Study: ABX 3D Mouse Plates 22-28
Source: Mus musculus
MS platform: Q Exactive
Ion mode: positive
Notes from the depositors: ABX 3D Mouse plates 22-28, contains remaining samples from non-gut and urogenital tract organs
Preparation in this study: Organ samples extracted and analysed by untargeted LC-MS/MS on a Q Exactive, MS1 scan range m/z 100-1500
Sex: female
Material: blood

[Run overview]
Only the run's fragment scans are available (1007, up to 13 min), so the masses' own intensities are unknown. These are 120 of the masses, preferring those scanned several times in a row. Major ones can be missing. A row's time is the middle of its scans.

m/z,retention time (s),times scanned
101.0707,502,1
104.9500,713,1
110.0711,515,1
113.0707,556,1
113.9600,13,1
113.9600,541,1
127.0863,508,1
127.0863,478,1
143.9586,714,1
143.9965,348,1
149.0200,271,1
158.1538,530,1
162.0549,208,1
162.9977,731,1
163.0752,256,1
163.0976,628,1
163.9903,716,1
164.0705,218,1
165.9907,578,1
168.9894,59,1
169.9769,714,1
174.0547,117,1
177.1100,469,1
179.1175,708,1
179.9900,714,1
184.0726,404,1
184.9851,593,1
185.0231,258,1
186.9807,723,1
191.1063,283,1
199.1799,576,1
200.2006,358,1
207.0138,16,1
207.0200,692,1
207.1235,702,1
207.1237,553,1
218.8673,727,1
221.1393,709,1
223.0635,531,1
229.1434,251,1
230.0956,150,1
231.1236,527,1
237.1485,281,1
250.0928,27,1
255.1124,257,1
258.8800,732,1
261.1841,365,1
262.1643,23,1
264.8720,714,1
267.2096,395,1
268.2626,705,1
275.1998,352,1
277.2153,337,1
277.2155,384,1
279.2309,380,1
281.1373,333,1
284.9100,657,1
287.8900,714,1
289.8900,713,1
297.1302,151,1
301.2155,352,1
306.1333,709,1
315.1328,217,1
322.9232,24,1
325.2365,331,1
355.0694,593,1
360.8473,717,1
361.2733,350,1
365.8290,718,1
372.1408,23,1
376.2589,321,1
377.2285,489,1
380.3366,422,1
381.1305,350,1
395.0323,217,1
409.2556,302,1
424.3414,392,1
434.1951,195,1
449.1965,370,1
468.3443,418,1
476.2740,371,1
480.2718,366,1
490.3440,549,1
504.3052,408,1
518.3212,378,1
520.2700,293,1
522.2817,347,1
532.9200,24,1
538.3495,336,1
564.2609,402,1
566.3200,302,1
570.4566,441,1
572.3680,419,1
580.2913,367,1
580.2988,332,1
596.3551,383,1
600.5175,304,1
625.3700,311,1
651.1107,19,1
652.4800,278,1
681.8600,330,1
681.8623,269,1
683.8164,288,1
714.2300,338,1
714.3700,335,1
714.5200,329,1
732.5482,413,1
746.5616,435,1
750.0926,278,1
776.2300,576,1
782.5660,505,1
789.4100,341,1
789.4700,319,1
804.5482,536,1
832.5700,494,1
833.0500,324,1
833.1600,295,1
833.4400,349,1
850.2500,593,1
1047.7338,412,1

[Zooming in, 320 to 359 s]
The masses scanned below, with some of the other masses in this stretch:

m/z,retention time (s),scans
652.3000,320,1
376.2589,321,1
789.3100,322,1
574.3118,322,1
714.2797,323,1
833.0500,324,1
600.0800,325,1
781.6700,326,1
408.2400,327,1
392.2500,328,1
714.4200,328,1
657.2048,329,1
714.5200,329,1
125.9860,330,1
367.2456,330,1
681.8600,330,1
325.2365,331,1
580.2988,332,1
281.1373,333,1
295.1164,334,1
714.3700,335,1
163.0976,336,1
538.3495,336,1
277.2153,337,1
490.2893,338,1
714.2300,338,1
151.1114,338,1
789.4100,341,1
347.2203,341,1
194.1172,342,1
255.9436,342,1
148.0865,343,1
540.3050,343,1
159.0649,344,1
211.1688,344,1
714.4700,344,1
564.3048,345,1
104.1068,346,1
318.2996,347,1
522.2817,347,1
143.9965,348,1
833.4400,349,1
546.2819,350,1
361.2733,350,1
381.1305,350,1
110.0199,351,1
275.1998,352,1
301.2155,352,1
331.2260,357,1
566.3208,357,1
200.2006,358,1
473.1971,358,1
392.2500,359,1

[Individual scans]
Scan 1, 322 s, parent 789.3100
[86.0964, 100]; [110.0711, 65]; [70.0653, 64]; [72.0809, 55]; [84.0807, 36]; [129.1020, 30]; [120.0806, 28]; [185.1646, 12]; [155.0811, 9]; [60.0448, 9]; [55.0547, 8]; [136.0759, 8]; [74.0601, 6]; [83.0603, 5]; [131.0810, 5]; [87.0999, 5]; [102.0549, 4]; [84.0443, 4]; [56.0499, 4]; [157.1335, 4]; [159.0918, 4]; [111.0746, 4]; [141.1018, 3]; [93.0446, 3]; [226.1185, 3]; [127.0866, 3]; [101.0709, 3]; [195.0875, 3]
By mass alone: 110.0711 C5H8N3+, 86.0964 C5H12N+, 84.0807 C5H10N+, 72.0809 C4H10N+, 70.0653 C4H8N+.

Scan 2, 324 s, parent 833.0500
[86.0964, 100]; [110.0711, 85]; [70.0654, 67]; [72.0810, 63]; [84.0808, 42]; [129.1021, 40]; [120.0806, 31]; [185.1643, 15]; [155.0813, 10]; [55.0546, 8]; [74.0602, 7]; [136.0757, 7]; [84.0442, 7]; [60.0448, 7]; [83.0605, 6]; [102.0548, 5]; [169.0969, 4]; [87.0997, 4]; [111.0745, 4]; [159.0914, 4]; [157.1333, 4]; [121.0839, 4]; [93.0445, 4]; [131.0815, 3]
By mass alone: 110.0711 C5H8N3+, 86.0964 C5H12N+, 84.0808 C5H10N+, 72.0810 C4H10N+, 70.0654 C4H8N+.

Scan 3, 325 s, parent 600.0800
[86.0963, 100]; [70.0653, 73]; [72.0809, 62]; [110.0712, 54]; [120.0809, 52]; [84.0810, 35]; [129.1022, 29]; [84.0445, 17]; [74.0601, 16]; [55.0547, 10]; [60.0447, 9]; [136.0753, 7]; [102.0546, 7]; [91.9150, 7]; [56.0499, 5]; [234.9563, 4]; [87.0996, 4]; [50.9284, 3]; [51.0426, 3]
By mass alone: 120.0809 C8H10N+, 110.0712 C5H8N3+, 86.0963 C5H12N+, 72.0809 C4H10N+, 70.0653 C4H8N+.

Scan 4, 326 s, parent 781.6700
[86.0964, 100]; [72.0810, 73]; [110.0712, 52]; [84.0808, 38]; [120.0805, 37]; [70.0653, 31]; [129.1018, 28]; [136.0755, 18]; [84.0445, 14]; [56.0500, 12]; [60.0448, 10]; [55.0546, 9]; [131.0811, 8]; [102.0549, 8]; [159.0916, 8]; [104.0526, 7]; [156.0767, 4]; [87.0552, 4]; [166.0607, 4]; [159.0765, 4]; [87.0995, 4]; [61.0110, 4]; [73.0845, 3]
By mass alone: 120.0805 C8H10N+, 110.0712 C5H8N3+, 86.0964 C5H12N+, 84.0808 C5H10N+, 72.0810 C4H10N+.

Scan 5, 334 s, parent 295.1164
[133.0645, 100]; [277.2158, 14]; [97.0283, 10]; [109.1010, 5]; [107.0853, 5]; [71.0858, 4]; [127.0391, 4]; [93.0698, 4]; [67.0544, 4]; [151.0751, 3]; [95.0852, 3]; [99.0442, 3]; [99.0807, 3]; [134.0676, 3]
Ion formula C15H19O6+; adduct and structure open. Estimated probability 1.00.

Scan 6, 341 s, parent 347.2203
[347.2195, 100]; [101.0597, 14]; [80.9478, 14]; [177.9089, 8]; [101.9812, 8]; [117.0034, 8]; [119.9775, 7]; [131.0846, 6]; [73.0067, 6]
Ion formula C21H31O4+; adduct and structure open. A better scan would help confirm this.

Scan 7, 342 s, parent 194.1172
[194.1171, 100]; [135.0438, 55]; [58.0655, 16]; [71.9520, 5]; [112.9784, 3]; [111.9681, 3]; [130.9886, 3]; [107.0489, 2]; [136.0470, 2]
Precursor loses C3H9N to 135.0438. [M]+ of C11H16NO2; best candidate, uncertain: (4-carboxyphenyl)methyl-trimethylazanium, C[N+](C)(C)Cc1ccc(C(=O)O)cc1. Estimated probability 0.57.
Candidates for C11H16NO2 [M]+, with the chance of each: (4-carboxyphenyl)methyl-trimethylazanium, C[N+](C)(C)Cc1ccc(C(=O)O)cc1 (0.57) | (3-carboxyphenyl)methyl-trimethylazanium, C[N+](C)(C)Cc1cccc(C(=O)O)c1 (0.06) | none of these (0.37)

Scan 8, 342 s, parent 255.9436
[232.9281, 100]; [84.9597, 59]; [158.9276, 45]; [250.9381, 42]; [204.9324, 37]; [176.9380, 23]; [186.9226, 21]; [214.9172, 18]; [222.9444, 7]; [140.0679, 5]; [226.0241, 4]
Reads as inorganic or metal-containing ion. Estimated probability 0.80.

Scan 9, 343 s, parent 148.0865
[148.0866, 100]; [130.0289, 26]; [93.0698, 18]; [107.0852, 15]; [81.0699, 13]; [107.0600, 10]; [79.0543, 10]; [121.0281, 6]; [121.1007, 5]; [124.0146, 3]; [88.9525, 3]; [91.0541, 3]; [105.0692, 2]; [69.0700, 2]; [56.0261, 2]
Ion formula C8H10N3+; adduct and structure open.

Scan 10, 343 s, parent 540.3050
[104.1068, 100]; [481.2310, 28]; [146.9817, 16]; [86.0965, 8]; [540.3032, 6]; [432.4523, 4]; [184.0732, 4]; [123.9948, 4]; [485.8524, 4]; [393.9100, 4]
Precursor loses C3H9N to 481.2310. Ion C26H48NNaO7P+, likely [M+Na]+ of C26H48NO7P; structure open. Estimated probability 0.97.

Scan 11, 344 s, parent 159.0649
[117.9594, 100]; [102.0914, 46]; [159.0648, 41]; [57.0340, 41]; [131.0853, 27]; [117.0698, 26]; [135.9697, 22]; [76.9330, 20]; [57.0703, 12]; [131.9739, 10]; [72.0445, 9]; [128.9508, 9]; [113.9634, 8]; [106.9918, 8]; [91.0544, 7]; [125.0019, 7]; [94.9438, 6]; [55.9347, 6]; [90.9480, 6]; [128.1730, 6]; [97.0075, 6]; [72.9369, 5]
Tentative composition C7H11O4+. A better scan would help confirm this.

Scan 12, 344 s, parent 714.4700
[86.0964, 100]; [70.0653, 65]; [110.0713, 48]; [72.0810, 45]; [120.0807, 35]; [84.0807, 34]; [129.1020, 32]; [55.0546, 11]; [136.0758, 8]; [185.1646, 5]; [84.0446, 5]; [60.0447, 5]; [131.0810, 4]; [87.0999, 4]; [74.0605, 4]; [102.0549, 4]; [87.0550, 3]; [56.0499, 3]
By mass alone: 120.0807 C8H10N+, 110.0713 C5H8N3+, 86.0964 C5H12N+, 72.0810 C4H10N+, 70.0653 C4H8N+.

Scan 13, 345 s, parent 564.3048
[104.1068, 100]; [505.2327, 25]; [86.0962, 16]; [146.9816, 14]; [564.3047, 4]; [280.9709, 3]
Precursor loses C3H9N to 505.2327. A weak lead: LPC 20:5, C28H48NO7P, [M+Na]+. Estimated probability 0.50.

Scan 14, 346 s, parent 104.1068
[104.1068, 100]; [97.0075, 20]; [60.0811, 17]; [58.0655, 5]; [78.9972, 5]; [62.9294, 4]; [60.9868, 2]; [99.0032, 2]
Precursor loses C2H6O to 58.0655. Ion formula C5H14NO+; adduct and structure open.

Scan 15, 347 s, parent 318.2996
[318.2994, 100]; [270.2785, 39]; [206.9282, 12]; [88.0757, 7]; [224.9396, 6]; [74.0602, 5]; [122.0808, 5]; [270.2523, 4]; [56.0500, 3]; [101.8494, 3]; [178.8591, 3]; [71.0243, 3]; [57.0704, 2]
Ion C18H40NO3+, likely [M+H]+ of C18H39NO3; structure open. Estimated probability 0.81.

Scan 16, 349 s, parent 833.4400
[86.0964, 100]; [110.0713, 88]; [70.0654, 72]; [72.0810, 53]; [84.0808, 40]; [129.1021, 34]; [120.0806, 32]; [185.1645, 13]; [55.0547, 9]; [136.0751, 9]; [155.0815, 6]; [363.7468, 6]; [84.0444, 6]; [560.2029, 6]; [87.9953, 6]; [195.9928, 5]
By mass alone: 110.0713 C5H8N3+, 86.0964 C5H12N+, 84.0808 C5H10N+, 72.0810 C4H10N+, 70.0654 C4H8N+.

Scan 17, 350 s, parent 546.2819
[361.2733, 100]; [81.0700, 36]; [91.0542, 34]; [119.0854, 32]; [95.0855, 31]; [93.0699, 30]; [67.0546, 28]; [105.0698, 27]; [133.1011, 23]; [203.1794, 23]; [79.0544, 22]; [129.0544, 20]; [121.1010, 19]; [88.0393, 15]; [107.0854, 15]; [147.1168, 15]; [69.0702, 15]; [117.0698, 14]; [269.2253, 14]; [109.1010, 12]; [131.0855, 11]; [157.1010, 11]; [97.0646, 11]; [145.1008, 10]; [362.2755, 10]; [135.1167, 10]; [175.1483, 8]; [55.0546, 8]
A weak lead: LPS 20:4, C26H44NO9P, [M+H]+. Estimated probability 0.54.

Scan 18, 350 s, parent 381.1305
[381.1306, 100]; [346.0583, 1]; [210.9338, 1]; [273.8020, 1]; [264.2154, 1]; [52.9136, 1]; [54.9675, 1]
Tentative composition C20H22NaO6+. A better scan would help confirm this.

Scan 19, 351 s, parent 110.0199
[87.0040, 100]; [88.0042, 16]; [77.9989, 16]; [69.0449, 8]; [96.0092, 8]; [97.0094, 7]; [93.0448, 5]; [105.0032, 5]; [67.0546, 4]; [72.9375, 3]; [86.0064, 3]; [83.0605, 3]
Reads as inorganic or metal-containing ion. A better scan would help confirm this. Estimated probability 0.89.

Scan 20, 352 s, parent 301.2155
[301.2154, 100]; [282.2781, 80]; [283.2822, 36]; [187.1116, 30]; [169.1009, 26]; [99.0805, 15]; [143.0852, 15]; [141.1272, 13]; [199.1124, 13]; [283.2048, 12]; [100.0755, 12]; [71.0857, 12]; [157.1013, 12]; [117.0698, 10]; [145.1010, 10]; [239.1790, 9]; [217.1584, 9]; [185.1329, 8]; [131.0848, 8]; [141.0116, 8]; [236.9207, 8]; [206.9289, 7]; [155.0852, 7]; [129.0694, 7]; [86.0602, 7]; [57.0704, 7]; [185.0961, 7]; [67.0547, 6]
Precursor loses H2O to 283.2048. Ion formula C20H29O2+; adduct and structure open. A better scan would help confirm this. Estimated probability 0.97.

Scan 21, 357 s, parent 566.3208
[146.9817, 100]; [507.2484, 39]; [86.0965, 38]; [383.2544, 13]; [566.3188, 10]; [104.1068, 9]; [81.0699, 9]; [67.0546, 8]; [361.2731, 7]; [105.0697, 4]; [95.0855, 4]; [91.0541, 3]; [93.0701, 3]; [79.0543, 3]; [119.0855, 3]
Precursor loses C3H9N to 507.2484. Ion C28H50NNaO7P+, likely [M+Na]+ of C28H50NO7P; structure open. Estimated probability 0.97. Likely class: Glycerophospholipids.

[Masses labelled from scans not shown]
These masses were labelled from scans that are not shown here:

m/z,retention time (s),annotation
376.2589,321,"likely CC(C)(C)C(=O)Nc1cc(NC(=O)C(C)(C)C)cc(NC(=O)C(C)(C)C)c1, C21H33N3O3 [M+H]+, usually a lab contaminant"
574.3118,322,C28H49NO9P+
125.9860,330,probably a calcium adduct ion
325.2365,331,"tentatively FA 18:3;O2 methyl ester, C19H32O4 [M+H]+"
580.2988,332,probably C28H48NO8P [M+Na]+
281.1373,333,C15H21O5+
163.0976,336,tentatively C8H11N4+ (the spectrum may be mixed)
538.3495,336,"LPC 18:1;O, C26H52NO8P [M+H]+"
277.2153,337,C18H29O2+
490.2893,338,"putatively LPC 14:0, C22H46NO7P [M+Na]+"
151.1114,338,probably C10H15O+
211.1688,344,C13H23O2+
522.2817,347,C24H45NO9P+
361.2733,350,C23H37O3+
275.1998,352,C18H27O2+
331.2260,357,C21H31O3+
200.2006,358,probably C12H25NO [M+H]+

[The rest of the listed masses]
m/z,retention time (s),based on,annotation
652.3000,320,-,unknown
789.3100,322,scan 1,unknown
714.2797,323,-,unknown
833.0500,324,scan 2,unknown
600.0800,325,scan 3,unknown
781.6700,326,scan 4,unknown
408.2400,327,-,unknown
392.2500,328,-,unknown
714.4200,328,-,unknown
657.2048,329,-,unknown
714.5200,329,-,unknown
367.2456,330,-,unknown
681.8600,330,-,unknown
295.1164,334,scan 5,C15H19O6+
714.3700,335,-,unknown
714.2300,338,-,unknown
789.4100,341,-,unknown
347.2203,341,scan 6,probably C21H31O4+
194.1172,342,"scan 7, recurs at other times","tentatively (4-carboxyphenyl)methyl-trimethylazanium, C11H16NO2 [M]+, usually a lab contaminant (perhaps background, or a peak's tail)"
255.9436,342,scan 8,probably an inorganic or metal-containing ion
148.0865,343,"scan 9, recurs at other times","probably C8H10N3+ (perhaps background, or a peak's tail)"
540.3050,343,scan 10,probably C26H48NO7P [M+Na]+
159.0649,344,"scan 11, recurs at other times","tentatively C7H11O4+ (perhaps background, or a peak's tail)"
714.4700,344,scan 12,unknown
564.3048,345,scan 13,"tentatively LPC 20:5, C28H48NO7P [M+Na]+"
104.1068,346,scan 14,probably C5H14NO+
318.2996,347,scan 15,probably C18H39NO3 [M+H]+
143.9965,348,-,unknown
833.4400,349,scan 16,unknown
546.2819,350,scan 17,"tentatively LPS 20:4, C26H44NO9P [M+H]+"
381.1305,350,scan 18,tentatively C20H22NaO6+
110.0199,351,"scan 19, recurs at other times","probably an inorganic or metal-containing ion (perhaps background, or a peak's tail)"
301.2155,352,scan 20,probably C20H29O2+
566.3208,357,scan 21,probably C28H50NO7P [M+Na]+
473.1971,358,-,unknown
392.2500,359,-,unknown